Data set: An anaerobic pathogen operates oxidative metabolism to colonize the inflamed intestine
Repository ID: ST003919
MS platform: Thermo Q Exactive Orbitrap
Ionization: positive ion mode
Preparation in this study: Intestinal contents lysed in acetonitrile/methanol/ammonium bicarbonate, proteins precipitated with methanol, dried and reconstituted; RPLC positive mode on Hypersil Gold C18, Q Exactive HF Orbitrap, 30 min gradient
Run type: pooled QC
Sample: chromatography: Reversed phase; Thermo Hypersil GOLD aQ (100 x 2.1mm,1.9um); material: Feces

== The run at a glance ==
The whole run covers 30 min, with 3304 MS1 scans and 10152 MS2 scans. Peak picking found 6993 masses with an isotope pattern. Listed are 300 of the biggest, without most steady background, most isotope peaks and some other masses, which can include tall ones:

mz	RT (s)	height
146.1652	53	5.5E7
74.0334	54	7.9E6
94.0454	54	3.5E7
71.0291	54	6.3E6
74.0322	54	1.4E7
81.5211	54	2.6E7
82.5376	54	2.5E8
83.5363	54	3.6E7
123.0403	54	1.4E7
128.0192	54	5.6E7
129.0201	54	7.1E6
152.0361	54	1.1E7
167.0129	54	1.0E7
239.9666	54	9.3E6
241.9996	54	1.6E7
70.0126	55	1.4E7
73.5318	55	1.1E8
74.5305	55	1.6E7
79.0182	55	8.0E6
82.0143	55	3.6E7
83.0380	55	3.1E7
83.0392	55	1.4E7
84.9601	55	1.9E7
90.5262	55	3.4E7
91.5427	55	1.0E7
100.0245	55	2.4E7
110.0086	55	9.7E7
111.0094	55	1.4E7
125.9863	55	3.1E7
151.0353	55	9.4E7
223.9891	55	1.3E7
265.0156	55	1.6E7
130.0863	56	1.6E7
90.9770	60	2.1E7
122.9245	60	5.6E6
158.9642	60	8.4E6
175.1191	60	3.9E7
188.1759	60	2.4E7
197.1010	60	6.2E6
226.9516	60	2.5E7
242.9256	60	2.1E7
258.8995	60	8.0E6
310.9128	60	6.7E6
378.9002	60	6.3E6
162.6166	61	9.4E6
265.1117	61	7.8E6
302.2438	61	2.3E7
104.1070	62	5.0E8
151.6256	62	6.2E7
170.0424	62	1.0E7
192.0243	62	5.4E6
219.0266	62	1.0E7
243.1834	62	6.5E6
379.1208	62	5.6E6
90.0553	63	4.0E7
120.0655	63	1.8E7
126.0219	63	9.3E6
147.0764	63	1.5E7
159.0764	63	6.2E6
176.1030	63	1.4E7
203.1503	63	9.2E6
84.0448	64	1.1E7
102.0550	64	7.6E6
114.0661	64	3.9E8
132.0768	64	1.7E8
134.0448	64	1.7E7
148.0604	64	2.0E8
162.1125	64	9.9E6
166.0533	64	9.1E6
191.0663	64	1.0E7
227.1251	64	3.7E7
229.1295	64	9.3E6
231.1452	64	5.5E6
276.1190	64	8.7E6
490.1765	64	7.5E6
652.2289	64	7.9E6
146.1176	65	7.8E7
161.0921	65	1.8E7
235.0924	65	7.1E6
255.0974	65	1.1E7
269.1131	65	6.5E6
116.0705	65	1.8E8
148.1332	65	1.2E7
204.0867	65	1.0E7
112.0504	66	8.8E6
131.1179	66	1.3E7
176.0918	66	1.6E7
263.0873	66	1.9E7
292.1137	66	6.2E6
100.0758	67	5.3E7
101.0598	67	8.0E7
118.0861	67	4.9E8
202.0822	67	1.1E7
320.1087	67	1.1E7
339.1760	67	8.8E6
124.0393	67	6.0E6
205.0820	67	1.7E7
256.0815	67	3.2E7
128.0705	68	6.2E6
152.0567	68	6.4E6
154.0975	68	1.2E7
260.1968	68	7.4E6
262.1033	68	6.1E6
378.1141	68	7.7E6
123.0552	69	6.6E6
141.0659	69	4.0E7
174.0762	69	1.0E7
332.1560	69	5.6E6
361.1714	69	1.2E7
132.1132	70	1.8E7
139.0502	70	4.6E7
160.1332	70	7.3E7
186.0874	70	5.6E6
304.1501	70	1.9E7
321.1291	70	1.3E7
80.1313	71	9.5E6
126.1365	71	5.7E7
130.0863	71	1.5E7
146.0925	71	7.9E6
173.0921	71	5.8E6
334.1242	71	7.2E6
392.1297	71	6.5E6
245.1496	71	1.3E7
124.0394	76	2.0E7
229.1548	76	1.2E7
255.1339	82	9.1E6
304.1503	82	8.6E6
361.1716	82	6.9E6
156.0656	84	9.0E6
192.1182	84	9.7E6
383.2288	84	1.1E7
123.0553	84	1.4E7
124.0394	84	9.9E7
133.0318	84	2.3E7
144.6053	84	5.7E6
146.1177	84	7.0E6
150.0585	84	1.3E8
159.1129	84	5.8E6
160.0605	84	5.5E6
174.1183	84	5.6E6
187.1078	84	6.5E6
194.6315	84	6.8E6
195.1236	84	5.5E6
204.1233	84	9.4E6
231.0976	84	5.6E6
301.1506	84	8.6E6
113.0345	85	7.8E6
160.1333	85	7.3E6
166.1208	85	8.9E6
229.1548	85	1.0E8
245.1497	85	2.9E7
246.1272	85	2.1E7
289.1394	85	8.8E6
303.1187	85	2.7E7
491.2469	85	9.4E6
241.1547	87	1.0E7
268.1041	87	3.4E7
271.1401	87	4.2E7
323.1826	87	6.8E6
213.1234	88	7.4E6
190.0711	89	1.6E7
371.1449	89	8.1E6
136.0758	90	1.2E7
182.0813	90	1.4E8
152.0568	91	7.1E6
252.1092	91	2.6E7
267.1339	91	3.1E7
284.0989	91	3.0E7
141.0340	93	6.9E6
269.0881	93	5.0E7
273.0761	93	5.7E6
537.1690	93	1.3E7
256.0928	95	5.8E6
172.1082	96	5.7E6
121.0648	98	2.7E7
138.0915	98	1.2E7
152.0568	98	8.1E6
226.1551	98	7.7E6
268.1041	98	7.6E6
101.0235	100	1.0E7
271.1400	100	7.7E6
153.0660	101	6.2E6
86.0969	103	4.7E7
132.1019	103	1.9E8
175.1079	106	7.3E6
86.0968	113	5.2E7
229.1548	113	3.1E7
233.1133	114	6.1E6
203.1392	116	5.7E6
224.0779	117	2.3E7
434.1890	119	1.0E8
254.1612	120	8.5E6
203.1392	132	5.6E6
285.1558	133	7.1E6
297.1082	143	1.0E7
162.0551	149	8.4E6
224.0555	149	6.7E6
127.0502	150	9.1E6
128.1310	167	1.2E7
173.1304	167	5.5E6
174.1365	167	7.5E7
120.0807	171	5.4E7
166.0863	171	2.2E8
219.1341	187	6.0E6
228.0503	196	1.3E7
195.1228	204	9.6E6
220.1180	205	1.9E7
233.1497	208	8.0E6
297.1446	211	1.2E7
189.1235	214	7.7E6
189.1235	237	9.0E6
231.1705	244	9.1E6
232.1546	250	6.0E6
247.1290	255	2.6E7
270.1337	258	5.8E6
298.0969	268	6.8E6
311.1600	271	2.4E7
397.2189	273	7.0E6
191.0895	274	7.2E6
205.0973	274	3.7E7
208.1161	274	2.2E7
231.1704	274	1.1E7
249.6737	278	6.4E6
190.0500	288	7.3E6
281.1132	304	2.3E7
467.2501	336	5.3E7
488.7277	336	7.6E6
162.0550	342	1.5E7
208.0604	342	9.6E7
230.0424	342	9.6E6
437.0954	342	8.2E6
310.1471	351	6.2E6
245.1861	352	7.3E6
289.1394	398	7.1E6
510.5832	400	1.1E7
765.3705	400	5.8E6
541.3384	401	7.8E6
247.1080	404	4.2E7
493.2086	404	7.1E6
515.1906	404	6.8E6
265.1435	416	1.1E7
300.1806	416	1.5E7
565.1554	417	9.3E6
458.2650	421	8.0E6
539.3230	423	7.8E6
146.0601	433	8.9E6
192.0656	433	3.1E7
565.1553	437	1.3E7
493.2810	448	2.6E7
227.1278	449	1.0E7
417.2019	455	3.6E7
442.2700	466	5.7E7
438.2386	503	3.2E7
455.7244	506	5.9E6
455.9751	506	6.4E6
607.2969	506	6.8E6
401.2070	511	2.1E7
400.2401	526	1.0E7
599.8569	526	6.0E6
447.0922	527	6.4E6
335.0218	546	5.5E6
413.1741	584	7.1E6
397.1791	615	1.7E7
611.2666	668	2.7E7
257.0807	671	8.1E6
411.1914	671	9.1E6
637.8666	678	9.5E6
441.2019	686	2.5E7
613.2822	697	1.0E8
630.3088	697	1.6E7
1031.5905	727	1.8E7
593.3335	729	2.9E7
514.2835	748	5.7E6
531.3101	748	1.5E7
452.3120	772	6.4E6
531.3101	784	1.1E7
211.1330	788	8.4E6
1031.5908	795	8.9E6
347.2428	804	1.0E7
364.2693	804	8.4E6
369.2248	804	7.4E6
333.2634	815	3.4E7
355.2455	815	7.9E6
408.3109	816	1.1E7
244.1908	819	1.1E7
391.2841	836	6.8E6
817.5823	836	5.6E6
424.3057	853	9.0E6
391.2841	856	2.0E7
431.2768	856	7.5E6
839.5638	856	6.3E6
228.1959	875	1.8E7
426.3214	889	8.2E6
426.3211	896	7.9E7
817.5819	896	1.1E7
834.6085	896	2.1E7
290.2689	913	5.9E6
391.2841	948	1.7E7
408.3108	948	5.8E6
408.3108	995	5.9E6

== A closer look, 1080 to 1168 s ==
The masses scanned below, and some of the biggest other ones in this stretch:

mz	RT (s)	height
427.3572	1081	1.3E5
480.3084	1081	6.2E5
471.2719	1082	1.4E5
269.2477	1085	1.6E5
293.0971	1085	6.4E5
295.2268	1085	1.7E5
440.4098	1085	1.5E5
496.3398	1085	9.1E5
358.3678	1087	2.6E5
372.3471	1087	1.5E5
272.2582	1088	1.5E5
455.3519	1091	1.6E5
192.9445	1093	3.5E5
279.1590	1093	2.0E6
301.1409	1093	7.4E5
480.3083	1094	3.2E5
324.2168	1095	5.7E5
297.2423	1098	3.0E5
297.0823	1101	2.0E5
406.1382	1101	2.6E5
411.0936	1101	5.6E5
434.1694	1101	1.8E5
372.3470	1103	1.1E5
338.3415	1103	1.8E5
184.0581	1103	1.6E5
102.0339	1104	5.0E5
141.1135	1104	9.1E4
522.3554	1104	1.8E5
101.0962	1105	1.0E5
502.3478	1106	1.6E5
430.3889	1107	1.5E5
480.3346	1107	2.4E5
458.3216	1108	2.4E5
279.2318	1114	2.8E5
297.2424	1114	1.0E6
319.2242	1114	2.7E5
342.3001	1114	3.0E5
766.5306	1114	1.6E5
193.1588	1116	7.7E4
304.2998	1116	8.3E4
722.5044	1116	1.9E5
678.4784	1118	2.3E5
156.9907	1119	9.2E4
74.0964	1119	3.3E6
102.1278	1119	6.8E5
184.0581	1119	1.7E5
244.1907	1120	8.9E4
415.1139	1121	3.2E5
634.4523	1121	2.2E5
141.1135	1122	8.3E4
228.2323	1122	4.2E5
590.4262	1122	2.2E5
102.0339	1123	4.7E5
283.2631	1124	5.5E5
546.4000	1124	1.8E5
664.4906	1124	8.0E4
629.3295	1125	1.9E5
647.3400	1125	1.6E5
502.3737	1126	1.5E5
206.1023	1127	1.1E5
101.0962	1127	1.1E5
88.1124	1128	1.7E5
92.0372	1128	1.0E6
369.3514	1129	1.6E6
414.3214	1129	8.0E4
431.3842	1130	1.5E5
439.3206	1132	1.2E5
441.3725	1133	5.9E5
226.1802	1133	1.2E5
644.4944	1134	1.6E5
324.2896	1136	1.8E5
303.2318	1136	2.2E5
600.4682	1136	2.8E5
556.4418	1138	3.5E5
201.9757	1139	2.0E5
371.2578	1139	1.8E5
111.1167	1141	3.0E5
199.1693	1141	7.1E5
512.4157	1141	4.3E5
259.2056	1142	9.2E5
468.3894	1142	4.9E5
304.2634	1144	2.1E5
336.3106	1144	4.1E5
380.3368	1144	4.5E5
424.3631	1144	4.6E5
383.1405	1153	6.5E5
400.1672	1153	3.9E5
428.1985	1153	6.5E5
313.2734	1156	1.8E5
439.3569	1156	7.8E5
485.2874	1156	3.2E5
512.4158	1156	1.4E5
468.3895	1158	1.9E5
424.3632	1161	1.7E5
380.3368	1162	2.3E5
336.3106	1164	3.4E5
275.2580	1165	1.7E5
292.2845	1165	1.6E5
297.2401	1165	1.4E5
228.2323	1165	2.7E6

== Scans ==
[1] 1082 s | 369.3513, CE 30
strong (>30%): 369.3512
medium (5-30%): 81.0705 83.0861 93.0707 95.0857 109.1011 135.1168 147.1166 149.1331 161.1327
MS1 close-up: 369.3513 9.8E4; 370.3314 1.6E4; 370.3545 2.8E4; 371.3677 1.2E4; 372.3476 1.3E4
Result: [M+H-2H2O]+ of C27H48O2; a weak lead is 5-beta-cholestan-3-beta,6-beta-diol, CC(C)CCCC(C)C1CCC2C3CC(O)C4CC(O)CCC4(C)C3CCC12C or something close to it. (p = 0.66). Likely class: Steroids and steroid derivatives.
Annotated peaks: m/z 369.3512 C27H45+ (precursor) | m/z 161.1327 C12H17+ | m/z 149.1331 C11H17+ | m/z 147.1166 C11H15+ | m/z 135.1168 C10H15+ | m/z 109.1011 C8H13+ | m/z 95.0857 C7H11+ | m/z 93.0707 C7H9+ | m/z 83.0861 C6H11+ | m/z 81.0705 C6H9+

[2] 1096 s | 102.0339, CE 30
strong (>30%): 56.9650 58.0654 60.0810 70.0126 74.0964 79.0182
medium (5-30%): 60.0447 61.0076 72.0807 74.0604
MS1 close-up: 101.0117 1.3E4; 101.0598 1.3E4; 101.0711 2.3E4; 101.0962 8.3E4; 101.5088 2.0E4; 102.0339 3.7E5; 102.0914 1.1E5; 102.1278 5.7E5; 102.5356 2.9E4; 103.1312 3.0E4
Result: No confident match or formula. The spectrum may be mixed.

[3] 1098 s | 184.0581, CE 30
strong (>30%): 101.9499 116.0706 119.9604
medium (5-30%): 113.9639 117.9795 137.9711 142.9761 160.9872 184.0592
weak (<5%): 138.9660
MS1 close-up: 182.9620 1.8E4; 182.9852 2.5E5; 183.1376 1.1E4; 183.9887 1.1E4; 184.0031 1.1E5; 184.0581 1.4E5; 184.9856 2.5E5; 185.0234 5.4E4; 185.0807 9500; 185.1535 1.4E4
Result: Reads as inorganic or metal-containing ion. (p = 0.80)

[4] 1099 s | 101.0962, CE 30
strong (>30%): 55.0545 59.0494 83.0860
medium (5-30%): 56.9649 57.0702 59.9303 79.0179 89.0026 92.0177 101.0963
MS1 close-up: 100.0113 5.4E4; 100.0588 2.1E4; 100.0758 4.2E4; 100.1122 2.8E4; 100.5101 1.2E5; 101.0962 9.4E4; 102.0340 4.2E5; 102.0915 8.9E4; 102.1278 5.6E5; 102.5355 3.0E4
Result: C6H13O+; most likely C6H12O as [M+H]+. No structure assigned. (p = 0.90) The spectrum may be mixed.
Chance of each structure for C6H12O [M+H]+: Methyl isobutyl ketone, CC(=O)CC(C)C 34% | 3-Hexen-1-ol, CCC=CCCO 3% | Ethyl isopropyl ketone, CCC(=O)C(C)C 3% | something else 60%
Annotated peaks: m/z 101.0963 C6H13O+ (precursor) | m/z 83.0860 C6H11+ (loss of H2O) | m/z 59.0494 C3H7O+ (loss of C3H6) | m/z 57.0702 C4H9+ (loss of C2H4O) | m/z 55.0545 C4H7+ (loss of C2H6O)

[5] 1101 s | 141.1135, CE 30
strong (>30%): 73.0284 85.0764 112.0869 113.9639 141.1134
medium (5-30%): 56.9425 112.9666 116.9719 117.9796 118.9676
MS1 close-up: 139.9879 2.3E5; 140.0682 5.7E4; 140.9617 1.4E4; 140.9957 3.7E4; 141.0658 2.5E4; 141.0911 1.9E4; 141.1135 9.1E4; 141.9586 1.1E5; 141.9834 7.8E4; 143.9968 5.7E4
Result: Ion formula C6H13N4+; adduct and structure open. Much of the strong signal is not assigned to this ion. The spectrum may be mixed.

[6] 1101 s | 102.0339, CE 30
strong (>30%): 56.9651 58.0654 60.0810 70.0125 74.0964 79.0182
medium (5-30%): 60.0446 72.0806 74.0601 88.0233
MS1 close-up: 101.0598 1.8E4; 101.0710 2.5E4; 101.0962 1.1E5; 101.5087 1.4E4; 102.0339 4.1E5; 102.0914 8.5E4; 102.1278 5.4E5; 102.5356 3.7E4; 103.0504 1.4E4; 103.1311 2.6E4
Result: Unknown. The spectrum may be mixed.

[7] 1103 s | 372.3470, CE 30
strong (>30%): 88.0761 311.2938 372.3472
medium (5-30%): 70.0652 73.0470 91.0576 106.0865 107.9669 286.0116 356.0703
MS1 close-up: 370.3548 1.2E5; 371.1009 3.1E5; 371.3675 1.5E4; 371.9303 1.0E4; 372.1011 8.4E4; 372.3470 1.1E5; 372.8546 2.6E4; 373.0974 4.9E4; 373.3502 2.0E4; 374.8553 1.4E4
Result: C22H46NO3+; most likely C22H45NO3 as [M+H]+. No structure assigned. (p = 0.94).
Chance of each structure for C22H45NO3 [M+H]+: N,N-bis(2-hydroxyethyl)octadecanamide, CCCCCCCCCCCCCCCCCC(=O)N(CCO)CCO 28% | 2-(2-hydroxyethylamino)ethyl octadecanoate, CCCCCCCCCCCCCCCCCC(=O)OCCNCCO 24% | something else 48%
Annotated peaks: m/z 372.3472 C22H46NO3+ (precursor) | m/z 311.2938 C20H39O2+ (loss of C2H7NO) | m/z 106.0865 C4H12NO2+ | m/z 88.0761 C4H10NO+ | m/z 70.0652 C4H8N+

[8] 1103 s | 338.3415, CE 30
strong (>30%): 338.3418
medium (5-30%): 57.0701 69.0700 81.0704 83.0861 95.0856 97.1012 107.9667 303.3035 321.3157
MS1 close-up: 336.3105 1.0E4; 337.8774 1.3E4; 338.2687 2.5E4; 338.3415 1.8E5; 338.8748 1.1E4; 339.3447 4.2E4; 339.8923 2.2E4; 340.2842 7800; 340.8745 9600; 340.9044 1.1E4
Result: A weak lead: FA 22:1 amide, C22H43NO, [M+H]+. (p = 0.55).
Annotated peaks: m/z 338.3418 C22H44NO+ (precursor) | m/z 321.3157 C22H41O+ (loss of NH3) | m/z 97.1012 C7H13+ | m/z 95.0856 C7H11+ | m/z 83.0861 C6H11+ | m/z 81.0704 C6H9+ | m/z 69.0700 C5H9+ | m/z 57.0701 C4H9+

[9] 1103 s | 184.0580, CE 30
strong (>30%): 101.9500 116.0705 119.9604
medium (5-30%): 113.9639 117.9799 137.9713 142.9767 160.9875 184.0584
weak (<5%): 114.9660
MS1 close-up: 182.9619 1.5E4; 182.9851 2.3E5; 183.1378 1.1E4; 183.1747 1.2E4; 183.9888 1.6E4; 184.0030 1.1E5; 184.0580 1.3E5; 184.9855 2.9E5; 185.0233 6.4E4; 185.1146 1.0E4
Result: Reads as inorganic or metal-containing ion. (p = 0.80)

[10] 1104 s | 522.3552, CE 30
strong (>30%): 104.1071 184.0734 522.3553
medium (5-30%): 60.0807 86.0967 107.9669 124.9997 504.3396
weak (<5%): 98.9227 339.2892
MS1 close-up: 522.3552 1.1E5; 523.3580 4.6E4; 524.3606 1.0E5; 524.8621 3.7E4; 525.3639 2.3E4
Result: lysophosphatidylcholine; LPC 18:1; C26H52NO7P; [M+H]+.
Annotated peaks: m/z 522.3553 C26H53NO7P+ (precursor) | m/z 184.0734 C5H15NO4P+ | m/z 124.9997 C2H6O4P+ | m/z 104.1071 C5H14NO+ | m/z 86.0967 C5H12N+ | m/z 60.0807 C3H10N+

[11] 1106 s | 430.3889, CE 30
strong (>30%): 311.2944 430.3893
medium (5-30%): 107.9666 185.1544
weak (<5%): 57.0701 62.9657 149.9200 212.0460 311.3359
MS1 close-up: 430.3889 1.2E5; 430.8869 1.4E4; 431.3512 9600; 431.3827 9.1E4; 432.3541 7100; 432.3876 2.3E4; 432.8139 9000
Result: Ion formula C25H52NO4+; adduct and structure open. (p = 0.93).
Chance of each structure for C25H52NO4 [M]+: bis(2-hydroxyethyl)-methyl-(2-octadecanoyloxyethyl)azanium, CCCCCCCCCCCCCCCCCC(=O)OCC[N+](C)(CCO)CCO 36% | something else 64%
Annotated peaks: m/z 430.3893 C25H52NO4+ (precursor) | m/z 311.2944 C20H39O2+ | m/z 185.1544 C11H21O2+

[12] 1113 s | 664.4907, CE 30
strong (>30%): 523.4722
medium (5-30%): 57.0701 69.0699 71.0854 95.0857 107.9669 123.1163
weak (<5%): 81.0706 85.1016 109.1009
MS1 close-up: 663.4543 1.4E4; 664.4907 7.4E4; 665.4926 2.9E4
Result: PE 30:0, C35H70NO8P, [M+H]+; phosphatidylethanolamine by its class-specific fragments.
Annotated peaks: m/z 523.4722 C33H63O4+ | m/z 123.1163 C9H15+ | m/z 109.1009 C8H13+ | m/z 95.0857 C7H11+ | m/z 85.1016 C6H13+ | m/z 81.0706 C6H9+ | m/z 71.0854 C5H11+ | m/z 69.0699 C5H9+ | m/z 57.0701 C4H9+

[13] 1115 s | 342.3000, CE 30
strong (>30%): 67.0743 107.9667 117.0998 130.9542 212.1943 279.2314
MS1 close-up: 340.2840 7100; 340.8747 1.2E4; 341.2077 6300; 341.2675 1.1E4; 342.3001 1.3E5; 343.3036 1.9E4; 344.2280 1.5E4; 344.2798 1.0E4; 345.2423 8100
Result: Ion formula probably C20H40NO3+. This scan alone may not settle the call. Much of the strong signal is not assigned to this ion.

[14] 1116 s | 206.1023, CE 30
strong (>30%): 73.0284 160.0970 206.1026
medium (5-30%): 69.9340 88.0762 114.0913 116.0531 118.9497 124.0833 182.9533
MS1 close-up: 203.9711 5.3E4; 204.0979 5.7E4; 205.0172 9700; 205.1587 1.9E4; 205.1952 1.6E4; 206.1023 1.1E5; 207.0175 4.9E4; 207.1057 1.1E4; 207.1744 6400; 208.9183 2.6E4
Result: C8H16NO5+; most likely C8H15NO5 as [M+H]+. No structure assigned. (p = 0.87).
Chance of each structure for C8H15NO5 [M+H]+: O=COCCN(CCO)CCOC=O (in silico) 12% | something else 88%
Annotated peaks: m/z 206.1026 C8H16NO5+ (precursor) | m/z 160.0970 C7H14NO3+ (loss of CH2O2) | m/z 114.0913 C6H12NO+ (loss of C2H4O4) | m/z 88.0762 C4H10NO+ | m/z 73.0284 C3H5O2+

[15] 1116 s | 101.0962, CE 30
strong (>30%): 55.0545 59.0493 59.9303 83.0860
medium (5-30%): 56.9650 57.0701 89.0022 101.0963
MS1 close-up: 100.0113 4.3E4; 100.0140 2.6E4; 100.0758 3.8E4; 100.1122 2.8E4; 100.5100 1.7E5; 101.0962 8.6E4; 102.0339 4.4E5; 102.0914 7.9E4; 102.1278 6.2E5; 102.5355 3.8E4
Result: C6H13O+; most likely C6H12O as [M+H]+. No structure assigned. (p = 0.90) The spectrum may be mixed.
Chance of each structure for C6H12O [M+H]+: Methyl isobutyl ketone, CC(=O)CC(C)C 34% | 3-Hexen-1-ol, CCC=CCCO 3% | Ethyl isopropyl ketone, CCC(=O)C(C)C 3% | something else 60%
Annotated peaks: m/z 101.0963 C6H13O+ (precursor) | m/z 83.0860 C6H11+ (loss of H2O) | m/z 59.0493 C3H7O+ (loss of C3H6) | m/z 57.0701 C4H9+ (loss of C2H4O) | m/z 55.0545 C4H7+ (loss of C2H6O)

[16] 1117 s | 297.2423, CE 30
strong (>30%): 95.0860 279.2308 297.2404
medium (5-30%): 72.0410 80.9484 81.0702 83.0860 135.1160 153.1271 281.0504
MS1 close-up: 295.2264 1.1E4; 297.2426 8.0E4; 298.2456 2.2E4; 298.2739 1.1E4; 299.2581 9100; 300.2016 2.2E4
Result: Mass differences fit H2O to 279.2308. Small ions: 153.1271 C10H17O+, 95.0860 C7H11+, 83.0860 C6H11+, 81.0702 C6H9+.

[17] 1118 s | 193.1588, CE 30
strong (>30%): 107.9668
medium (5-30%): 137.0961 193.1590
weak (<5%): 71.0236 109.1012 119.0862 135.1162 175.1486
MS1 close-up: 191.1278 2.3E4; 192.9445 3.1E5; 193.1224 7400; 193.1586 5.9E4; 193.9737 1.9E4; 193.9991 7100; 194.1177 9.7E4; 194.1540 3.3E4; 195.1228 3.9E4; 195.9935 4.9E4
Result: C13H21O+; most likely C13H20O as [M+H]+. No structure assigned. Much of the strong signal is not assigned to this ion. The spectrum may be mixed.

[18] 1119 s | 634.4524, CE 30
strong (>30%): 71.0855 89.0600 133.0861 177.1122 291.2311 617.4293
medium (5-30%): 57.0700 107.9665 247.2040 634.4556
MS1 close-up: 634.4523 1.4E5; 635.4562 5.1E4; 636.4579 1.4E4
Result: Putatively Nonoxynol-9 (C33H60O10, [M+NH4]+): CCCCCCCCCc1ccc(OCCOCCOCCOCCOCCOCCOCCOCCOCCO)cc1.
Annotated peaks: m/z 634.4556 C33H64NO10+ (precursor) | m/z 291.2311 C19H31O2+ | m/z 177.1122 C8H17O4+ | m/z 133.0861 C6H13O3+ | m/z 89.0600 C4H9O2+ | m/z 71.0855 C5H11+ | m/z 57.0700 C4H9+

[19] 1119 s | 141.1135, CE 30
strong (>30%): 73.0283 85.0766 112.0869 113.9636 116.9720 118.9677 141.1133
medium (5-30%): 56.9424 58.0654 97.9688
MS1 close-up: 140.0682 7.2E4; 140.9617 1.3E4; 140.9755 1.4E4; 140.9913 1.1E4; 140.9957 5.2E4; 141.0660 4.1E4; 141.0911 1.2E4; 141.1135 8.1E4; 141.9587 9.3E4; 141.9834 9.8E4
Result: Ion formula C6H13N4+; adduct and structure open. Much of the strong signal is not assigned to this ion. The spectrum may be mixed.

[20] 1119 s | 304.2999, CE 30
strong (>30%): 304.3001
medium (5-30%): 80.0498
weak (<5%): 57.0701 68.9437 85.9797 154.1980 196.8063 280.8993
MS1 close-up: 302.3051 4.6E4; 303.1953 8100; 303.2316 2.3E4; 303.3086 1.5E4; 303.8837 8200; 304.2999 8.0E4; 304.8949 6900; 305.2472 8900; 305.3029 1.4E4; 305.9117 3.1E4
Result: [M]+ of C21H38N; a weak lead is Cetylpyridinium, CCCCCCCCCCCCCCCC[n+]1ccccc1 or something close to it. (p = 0.61).
Annotated peaks: m/z 304.3001 C21H38N+ (precursor) | m/z 80.0498 C5H6N+ | m/z 57.0701 C4H9+

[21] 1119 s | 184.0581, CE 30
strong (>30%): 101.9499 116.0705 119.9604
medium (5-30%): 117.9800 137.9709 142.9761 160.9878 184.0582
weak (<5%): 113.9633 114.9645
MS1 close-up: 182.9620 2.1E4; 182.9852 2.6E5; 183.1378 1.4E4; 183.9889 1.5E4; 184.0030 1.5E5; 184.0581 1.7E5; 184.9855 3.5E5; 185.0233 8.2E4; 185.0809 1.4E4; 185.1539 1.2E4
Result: Reads as inorganic or metal-containing ion. (p = 0.80)

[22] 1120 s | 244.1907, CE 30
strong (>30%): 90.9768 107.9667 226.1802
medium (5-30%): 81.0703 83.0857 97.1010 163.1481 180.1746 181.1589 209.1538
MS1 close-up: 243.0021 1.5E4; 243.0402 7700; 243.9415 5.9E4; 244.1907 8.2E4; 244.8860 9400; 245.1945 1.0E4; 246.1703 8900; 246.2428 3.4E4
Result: C13H26NO3+; most likely C13H25NO3 as [M+H]+. No structure assigned. Much of the strong signal is not assigned to this ion.

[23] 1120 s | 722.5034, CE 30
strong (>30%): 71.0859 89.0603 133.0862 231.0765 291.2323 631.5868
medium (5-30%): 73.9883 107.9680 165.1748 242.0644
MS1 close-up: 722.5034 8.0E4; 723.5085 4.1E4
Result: Ion formula probably C37H72NO12+. This scan alone may not settle the call. (p = 0.84).
Annotated peaks: m/z 291.2323 C19H31O2+ | m/z 133.0862 C6H13O3+ | m/z 89.0603 C4H9O2+ | m/z 71.0859 C5H11+

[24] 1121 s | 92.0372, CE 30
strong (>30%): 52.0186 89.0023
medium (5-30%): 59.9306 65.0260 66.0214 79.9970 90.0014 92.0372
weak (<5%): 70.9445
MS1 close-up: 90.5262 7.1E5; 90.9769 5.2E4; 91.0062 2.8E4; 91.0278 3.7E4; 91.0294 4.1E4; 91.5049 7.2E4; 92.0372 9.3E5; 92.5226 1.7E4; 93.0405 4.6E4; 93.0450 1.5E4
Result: Mass differences fit HCN to 65.0260. Small ions: 52.0186 C3H2N+.

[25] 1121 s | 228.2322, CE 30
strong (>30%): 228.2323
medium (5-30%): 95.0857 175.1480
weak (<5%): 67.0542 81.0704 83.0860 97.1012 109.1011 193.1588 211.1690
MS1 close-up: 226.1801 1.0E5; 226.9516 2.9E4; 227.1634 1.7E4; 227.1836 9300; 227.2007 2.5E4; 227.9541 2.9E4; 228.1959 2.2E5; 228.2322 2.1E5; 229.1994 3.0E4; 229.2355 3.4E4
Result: C14H30NO+; most likely C14H29NO as [M+H]+. No structure assigned. (p = 0.95).
Chance of each structure for C14H29NO [M+H]+: 2-aminotetradec-3-en-1-ol, CCCCCCCCCCC=CC(N)CO 27% | something else 73%
Annotated peaks: m/z 228.2323 C14H30NO+ (precursor) | m/z 109.1011 C8H13+ | m/z 97.1012 C7H13+ | m/z 95.0857 C7H11+ | m/z 83.0860 C6H11+ | m/z 81.0704 C6H9+ | m/z 67.0542 C5H7+

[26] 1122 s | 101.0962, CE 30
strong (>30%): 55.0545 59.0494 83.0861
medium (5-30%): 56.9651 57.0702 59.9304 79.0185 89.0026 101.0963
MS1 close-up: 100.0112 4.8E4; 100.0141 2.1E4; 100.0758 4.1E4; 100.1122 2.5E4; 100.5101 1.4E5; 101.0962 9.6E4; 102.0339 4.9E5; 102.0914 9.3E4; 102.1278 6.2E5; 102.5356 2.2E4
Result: C6H13O+; most likely C6H12O as [M+H]+. No structure assigned. (p = 0.90) The spectrum may be mixed.
Chance of each structure for C6H12O [M+H]+: Methyl isobutyl ketone, CC(=O)CC(C)C 34% | 3-Hexen-1-ol, CCC=CCCO 3% | Ethyl isopropyl ketone, CCC(=O)C(C)C 3% | something else 60%
Annotated peaks: m/z 101.0963 C6H13O+ (precursor) | m/z 83.0861 C6H11+ (loss of H2O) | m/z 59.0494 C3H7O+ (loss of C3H6) | m/z 57.0702 C4H9+ (loss of C2H4O) | m/z 55.0545 C4H7+ (loss of C2H6O)

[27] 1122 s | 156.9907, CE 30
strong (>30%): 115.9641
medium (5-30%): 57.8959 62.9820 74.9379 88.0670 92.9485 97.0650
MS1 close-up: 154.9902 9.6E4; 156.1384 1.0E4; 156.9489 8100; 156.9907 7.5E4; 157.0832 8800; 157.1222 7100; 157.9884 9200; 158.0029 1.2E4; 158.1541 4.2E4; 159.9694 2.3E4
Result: Reads as inorganic or metal-containing ion. (p = 0.80)

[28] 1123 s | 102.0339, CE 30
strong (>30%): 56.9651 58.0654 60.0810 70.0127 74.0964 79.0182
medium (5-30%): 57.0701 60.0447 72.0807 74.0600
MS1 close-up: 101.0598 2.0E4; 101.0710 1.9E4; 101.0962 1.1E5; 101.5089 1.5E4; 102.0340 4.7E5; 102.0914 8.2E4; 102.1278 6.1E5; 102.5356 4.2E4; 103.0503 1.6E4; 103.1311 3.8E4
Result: Unassigned. The spectrum may be mixed.

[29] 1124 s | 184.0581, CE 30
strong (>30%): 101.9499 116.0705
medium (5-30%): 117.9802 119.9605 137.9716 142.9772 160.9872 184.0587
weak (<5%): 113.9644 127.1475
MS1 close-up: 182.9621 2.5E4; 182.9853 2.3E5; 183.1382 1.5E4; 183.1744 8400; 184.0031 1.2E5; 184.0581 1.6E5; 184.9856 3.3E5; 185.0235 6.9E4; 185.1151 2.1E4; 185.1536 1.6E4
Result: Reads as inorganic or metal-containing ion. (p = 0.80)

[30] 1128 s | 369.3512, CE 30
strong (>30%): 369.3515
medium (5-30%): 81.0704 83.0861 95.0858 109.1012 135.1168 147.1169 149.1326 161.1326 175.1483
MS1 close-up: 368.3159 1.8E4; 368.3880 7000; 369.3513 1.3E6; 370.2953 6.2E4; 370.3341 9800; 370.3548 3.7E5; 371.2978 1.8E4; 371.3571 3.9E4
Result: Ion formula C27H45+; adduct and structure open. (p = 1.00). Likely class: Steroids and steroid derivatives.
Annotated peaks: m/z 369.3515 C27H45+ (precursor) | m/z 175.1483 C13H19+ | m/z 161.1326 C12H17+ | m/z 149.1326 C11H17+ | m/z 147.1169 C11H15+ | m/z 135.1168 C10H15+ | m/z 109.1012 C8H13+ | m/z 95.0858 C7H11+ | m/z 83.0861 C6H11+ | m/z 81.0704 C6H9+

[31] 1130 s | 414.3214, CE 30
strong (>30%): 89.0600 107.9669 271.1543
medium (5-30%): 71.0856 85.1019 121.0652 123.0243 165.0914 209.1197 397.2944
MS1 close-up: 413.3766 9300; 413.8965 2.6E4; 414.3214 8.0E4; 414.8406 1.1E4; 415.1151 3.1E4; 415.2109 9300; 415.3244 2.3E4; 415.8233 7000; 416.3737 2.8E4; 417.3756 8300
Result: C23H44NO5+; most likely C23H40O5 as [M+NH4]+. No structure assigned. (p = 0.90).
Annotated peaks: m/z 397.2944 C23H41O5+ (loss of NH3) | m/z 271.1543 C14H23O5+ | m/z 165.0914 C10H13O2+ | m/z 121.0652 C8H9O+ | m/z 85.1019 C6H13+ | m/z 71.0856 C5H11+

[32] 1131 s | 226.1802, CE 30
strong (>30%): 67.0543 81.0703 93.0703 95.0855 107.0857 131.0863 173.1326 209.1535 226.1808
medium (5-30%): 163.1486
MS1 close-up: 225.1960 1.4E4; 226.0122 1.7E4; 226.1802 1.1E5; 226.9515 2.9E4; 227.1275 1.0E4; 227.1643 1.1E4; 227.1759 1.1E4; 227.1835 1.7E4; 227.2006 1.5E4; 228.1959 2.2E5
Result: Ion formula C13H24NO2+; adduct and structure open. (p = 0.98).
Annotated peaks: m/z 226.1808 C13H24NO2+ (precursor) | m/z 209.1535 C13H21O2+ (loss of NH3) | m/z 173.1326 C13H17+ (loss of 2 H2O + NH3) | m/z 163.1486 C12H19+ (loss of CH5NO2) | m/z 131.0863 C10H11+ | m/z 107.0857 C8H11+ | m/z 95.0855 C7H11+ | m/z 93.0703 C7H9+ | m/z 81.0703 C6H9+ | m/z 67.0543 C5H7+

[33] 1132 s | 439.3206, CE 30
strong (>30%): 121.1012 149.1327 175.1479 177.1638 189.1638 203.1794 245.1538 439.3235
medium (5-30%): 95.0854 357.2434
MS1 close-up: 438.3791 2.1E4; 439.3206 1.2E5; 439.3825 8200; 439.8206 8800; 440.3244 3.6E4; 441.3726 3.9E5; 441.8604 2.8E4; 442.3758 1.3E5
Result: Ion formula C29H43O3+; adduct and structure open. (p = 1.00).
Annotated peaks: m/z 439.3235 C29H43O3+ (precursor) | m/z 357.2434 C23H33O3+ (loss of C6H10) | m/z 245.1538 C16H21O2+ | m/z 203.1794 C15H23+ | m/z 189.1638 C14H21+ | m/z 177.1638 C13H21+ | m/z 175.1479 C13H19+ | m/z 149.1327 C11H17+ | m/z 121.1012 C9H13+ | m/z 95.0854 C7H11+

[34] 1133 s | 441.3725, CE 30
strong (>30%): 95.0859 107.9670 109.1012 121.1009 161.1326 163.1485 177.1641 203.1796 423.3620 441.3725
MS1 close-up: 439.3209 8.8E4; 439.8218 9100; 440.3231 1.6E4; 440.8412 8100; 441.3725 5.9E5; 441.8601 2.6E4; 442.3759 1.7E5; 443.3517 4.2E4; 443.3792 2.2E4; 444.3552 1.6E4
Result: Ion formula C30H49O2+; adduct and structure open. (p = 1.00). Likely class: Prenol lipids.
Annotated peaks: m/z 441.3725 C30H49O2+ (precursor) | m/z 423.3620 C30H47O+ (loss of H2O) | m/z 203.1796 C15H23+ | m/z 177.1641 C13H21+ | m/z 163.1485 C12H19+ | m/z 161.1326 C12H17+ | m/z 121.1009 C9H13+ | m/z 109.1012 C8H13+ | m/z 95.0859 C7H11+

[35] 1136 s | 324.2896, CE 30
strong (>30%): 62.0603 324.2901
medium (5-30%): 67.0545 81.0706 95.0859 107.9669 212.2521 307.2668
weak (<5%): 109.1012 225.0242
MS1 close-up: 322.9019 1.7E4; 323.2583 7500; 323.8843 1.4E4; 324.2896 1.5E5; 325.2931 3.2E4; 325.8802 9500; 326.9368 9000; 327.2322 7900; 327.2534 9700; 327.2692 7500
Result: Lipid: NAE 18:2 (C20H37NO2, [M+H]+).
Annotated peaks: m/z 324.2901 C20H38NO2+ (precursor) | m/z 109.1012 C8H13+ | m/z 95.0859 C7H11+ | m/z 81.0706 C6H9+ | m/z 67.0545 C5H7+ | m/z 62.0603 C2H8NO+

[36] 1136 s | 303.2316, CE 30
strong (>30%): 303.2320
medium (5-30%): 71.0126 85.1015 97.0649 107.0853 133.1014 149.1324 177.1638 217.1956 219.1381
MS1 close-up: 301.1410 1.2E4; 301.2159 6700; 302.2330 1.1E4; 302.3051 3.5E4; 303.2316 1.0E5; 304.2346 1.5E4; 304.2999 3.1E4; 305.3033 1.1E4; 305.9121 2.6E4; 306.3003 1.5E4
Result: Ion formula C20H31O2+; adduct and structure open. (p = 1.00).
Annotated peaks: m/z 303.2320 C20H31O2+ (precursor) | m/z 219.1381 C14H19O2+ (loss of C6H12) | m/z 217.1956 C16H25+ (loss of C4H6O2) | m/z 177.1638 C13H21+ | m/z 149.1324 C11H17+ | m/z 133.1014 C10H13+ | m/z 107.0853 C8H11+ | m/z 97.0649 C6H9O+ | m/z 85.1015 C6H13+ | m/z 71.0126 C3H3O2+

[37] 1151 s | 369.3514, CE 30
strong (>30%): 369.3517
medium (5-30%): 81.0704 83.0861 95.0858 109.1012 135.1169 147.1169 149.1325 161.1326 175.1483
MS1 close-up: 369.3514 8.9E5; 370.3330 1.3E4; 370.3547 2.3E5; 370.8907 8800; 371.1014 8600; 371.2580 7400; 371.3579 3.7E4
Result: Ion formula C27H45+; adduct and structure open. (p = 1.00). Likely class: Steroids and steroid derivatives.
Annotated peaks: m/z 369.3517 C27H45+ (precursor) | m/z 175.1483 C13H19+ | m/z 161.1326 C12H17+ | m/z 149.1325 C11H17+ | m/z 147.1169 C11H15+ | m/z 135.1169 C10H15+ | m/z 109.1012 C8H13+ | m/z 95.0858 C7H11+ | m/z 83.0861 C6H11+ | m/z 81.0704 C6H9+

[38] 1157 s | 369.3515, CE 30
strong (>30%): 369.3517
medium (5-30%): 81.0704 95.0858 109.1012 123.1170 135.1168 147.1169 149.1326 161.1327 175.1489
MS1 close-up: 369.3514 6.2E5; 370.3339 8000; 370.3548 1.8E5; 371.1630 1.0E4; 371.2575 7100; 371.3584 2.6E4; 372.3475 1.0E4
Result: Ion formula C27H45+; adduct and structure open. (p = 1.00).
Annotated peaks: m/z 369.3517 C27H45+ (precursor) | m/z 175.1489 C13H19+ | m/z 161.1327 C12H17+ | m/z 149.1326 C11H17+ | m/z 147.1169 C11H15+ | m/z 135.1168 C10H15+ | m/z 123.1170 C9H15+ | m/z 109.1012 C8H13+ | m/z 95.0858 C7H11+ | m/z 81.0704 C6H9+

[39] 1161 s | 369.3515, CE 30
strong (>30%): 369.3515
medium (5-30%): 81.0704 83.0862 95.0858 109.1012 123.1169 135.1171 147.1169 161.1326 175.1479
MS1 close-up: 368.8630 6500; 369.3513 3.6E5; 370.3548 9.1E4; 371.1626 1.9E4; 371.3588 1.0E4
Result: Ion formula C27H45+; adduct and structure open. (p = 1.00). Likely class: Steroids and steroid derivatives.
Annotated peaks: m/z 369.3515 C27H45+ (precursor) | m/z 175.1479 C13H19+ | m/z 161.1326 C12H17+ | m/z 147.1169 C11H15+ | m/z 135.1171 C10H15+ | m/z 123.1169 C9H15+ | m/z 109.1012 C8H13+ | m/z 95.0858 C7H11+ | m/z 83.0862 C6H11+ | m/z 81.0704 C6H9+

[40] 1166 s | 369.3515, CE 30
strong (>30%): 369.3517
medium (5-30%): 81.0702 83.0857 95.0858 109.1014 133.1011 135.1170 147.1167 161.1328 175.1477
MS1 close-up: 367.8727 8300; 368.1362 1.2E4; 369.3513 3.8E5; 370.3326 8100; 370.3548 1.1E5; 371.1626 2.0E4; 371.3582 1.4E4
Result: Ion formula C27H45+; adduct and structure open. (p = 1.00).
Annotated peaks: m/z 369.3517 C27H45+ (precursor) | m/z 175.1477 C13H19+ | m/z 161.1328 C12H17+ | m/z 147.1167 C11H15+ | m/z 135.1170 C10H15+ | m/z 133.1011 C10H13+ | m/z 109.1014 C8H13+ | m/z 95.0858 C7H11+ | m/z 83.0857 C6H11+ | m/z 81.0702 C6H9+

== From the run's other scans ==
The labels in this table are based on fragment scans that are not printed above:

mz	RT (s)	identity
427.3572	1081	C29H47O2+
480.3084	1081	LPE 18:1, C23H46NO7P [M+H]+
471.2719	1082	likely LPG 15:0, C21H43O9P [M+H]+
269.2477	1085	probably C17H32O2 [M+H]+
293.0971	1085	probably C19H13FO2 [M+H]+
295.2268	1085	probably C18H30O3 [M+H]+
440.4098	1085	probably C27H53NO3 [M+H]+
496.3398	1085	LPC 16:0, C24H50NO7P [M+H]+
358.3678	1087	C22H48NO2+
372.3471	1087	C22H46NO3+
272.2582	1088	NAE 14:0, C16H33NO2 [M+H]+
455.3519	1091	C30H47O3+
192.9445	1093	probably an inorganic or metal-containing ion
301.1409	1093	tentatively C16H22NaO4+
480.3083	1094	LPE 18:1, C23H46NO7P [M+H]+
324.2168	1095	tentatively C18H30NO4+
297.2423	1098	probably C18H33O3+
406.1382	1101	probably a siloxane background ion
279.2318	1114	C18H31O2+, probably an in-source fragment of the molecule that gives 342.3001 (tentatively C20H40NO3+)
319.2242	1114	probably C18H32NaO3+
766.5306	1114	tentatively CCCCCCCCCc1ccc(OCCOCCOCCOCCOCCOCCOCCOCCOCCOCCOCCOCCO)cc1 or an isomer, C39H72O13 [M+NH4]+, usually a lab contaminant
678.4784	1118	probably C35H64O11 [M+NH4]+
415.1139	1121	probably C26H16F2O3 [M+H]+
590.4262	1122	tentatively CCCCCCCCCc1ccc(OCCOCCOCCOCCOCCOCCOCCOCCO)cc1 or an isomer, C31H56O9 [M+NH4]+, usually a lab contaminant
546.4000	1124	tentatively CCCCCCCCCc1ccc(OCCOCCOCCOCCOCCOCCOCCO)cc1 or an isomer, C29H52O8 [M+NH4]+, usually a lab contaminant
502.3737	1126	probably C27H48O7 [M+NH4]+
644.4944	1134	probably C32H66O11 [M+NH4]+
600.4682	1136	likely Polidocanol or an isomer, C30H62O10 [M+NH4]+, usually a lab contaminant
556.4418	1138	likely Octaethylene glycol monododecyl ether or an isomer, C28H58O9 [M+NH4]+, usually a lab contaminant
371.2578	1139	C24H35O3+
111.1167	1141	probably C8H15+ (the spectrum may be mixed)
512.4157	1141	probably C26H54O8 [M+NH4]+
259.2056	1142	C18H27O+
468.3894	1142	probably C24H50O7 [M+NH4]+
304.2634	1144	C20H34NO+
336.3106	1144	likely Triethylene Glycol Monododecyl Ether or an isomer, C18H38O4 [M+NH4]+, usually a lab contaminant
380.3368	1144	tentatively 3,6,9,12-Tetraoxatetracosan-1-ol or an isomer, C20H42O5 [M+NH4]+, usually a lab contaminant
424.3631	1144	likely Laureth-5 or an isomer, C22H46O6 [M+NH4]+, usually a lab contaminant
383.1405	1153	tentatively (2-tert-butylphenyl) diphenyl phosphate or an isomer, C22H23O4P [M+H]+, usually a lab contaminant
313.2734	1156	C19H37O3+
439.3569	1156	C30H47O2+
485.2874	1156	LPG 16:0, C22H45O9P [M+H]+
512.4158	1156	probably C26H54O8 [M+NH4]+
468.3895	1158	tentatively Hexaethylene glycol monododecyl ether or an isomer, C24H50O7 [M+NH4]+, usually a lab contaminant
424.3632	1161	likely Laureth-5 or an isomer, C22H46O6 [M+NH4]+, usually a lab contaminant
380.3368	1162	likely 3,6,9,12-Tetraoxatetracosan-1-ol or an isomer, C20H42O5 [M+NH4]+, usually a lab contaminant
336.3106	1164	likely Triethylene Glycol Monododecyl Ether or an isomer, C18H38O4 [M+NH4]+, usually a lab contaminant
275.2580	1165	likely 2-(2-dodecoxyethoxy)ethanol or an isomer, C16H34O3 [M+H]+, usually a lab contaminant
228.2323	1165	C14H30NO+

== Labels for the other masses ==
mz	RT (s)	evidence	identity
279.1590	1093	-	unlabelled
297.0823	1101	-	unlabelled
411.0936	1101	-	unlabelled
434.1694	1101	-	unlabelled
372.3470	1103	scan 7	probably C22H45NO3 [M+H]+
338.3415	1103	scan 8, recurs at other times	tentatively FA 22:1 amide, C22H43NO [M+H]+, usually a lab contaminant (perhaps background, or a peak's tail)
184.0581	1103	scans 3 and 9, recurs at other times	probably an inorganic or metal-containing ion (perhaps background, or a peak's tail)
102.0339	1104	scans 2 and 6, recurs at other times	unlabelled (perhaps background, or a peak's tail)
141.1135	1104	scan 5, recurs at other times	probably C6H13N4+ (the spectrum may be mixed) (perhaps background, or a peak's tail)
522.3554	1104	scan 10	LPC 18:1, C26H52NO7P [M+H]+
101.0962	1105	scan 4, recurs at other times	probably C6H12O [M+H]+ (the spectrum may be mixed) (perhaps background, or a peak's tail)
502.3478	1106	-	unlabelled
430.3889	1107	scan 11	C25H52NO4+
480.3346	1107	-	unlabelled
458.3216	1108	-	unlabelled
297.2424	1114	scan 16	unlabelled
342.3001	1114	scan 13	tentatively C20H40NO3+ (the spectrum may be mixed)
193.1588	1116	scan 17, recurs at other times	probably C13H20O [M+H]+ (the spectrum may be mixed) (perhaps background, or a peak's tail)
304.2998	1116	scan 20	tentatively Cetylpyridinium or an isomer, C21H38N [M]+, usually a lab contaminant
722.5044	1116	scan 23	tentatively C37H72NO12+
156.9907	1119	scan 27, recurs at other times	probably an inorganic or metal-containing ion (perhaps background, or a peak's tail)
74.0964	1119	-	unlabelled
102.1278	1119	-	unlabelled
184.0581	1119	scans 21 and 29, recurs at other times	probably an inorganic or metal-containing ion (perhaps background, or a peak's tail)
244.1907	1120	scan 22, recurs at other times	probably C13H25NO3 [M+H]+ (the spectrum may be mixed) (perhaps background, or a peak's tail)
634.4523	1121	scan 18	putatively Nonoxynol-9, C33H60O10 [M+NH4]+, usually a lab contaminant
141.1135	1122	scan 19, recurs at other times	probably C6H13N4+ (the spectrum may be mixed) (perhaps background, or a peak's tail)
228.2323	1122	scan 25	probably C14H29NO [M+H]+
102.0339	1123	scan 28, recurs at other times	unlabelled (perhaps background, or a peak's tail)
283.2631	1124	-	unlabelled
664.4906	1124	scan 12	PE 30:0, C35H70NO8P [M+H]+
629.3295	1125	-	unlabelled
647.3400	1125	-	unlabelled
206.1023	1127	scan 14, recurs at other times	probably C8H15NO5 [M+H]+ (perhaps background, or a peak's tail)
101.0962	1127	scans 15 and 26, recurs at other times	probably C6H12O [M+H]+ (the spectrum may be mixed) (perhaps background, or a peak's tail)
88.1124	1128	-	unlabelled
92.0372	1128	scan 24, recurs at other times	unlabelled (perhaps background, or a peak's tail)
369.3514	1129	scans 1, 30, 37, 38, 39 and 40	tentatively 5-beta-cholestan-3-beta,6-beta-diol or an isomer, C27H48O2 [M+H-2H2O]+
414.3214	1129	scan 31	probably C23H40O5 [M+NH4]+
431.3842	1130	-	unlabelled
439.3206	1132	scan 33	C29H43O3+
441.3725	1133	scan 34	C30H49O2+
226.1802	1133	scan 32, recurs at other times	C13H24NO2+ (perhaps background, or a peak's tail)
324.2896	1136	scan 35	NAE 18:2, C20H37NO2 [M+H]+
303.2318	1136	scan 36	C20H31O2+
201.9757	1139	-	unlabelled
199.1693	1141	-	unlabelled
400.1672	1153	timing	probably [M+NH4]+ of the molecule that gives 383.1405 (tentatively (2-tert-butylphenyl) diphenyl phosphate or an isomer), usually a lab contaminant
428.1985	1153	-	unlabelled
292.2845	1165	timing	probably [M+NH4]+ of the molecule that gives 275.2580 (likely 2-(2-dodecoxyethoxy)ethanol or an isomer), usually a lab contaminant
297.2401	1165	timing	probably [M+Na]+ of the molecule that gives 275.2580 (likely 2-(2-dodecoxyethoxy)ethanol or an isomer), usually a lab contaminant

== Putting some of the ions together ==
- At 1153 s, 2 masses probably come from one molecule, tentatively (2-tert-butylphenyl) diphenyl phosphate or an isomer (C22H23O4P), usually a lab contaminant: 383.1405 [M+H]+ and 400.1672 [M+NH4]+.
- At 1165 s, 3 masses probably come from one molecule, likely 2-(2-dodecoxyethoxy)ethanol or an isomer (C16H34O3), usually a lab contaminant: 275.2580 [M+H]+, 297.2401 [M+Na]+ and 292.2845 [M+NH4]+.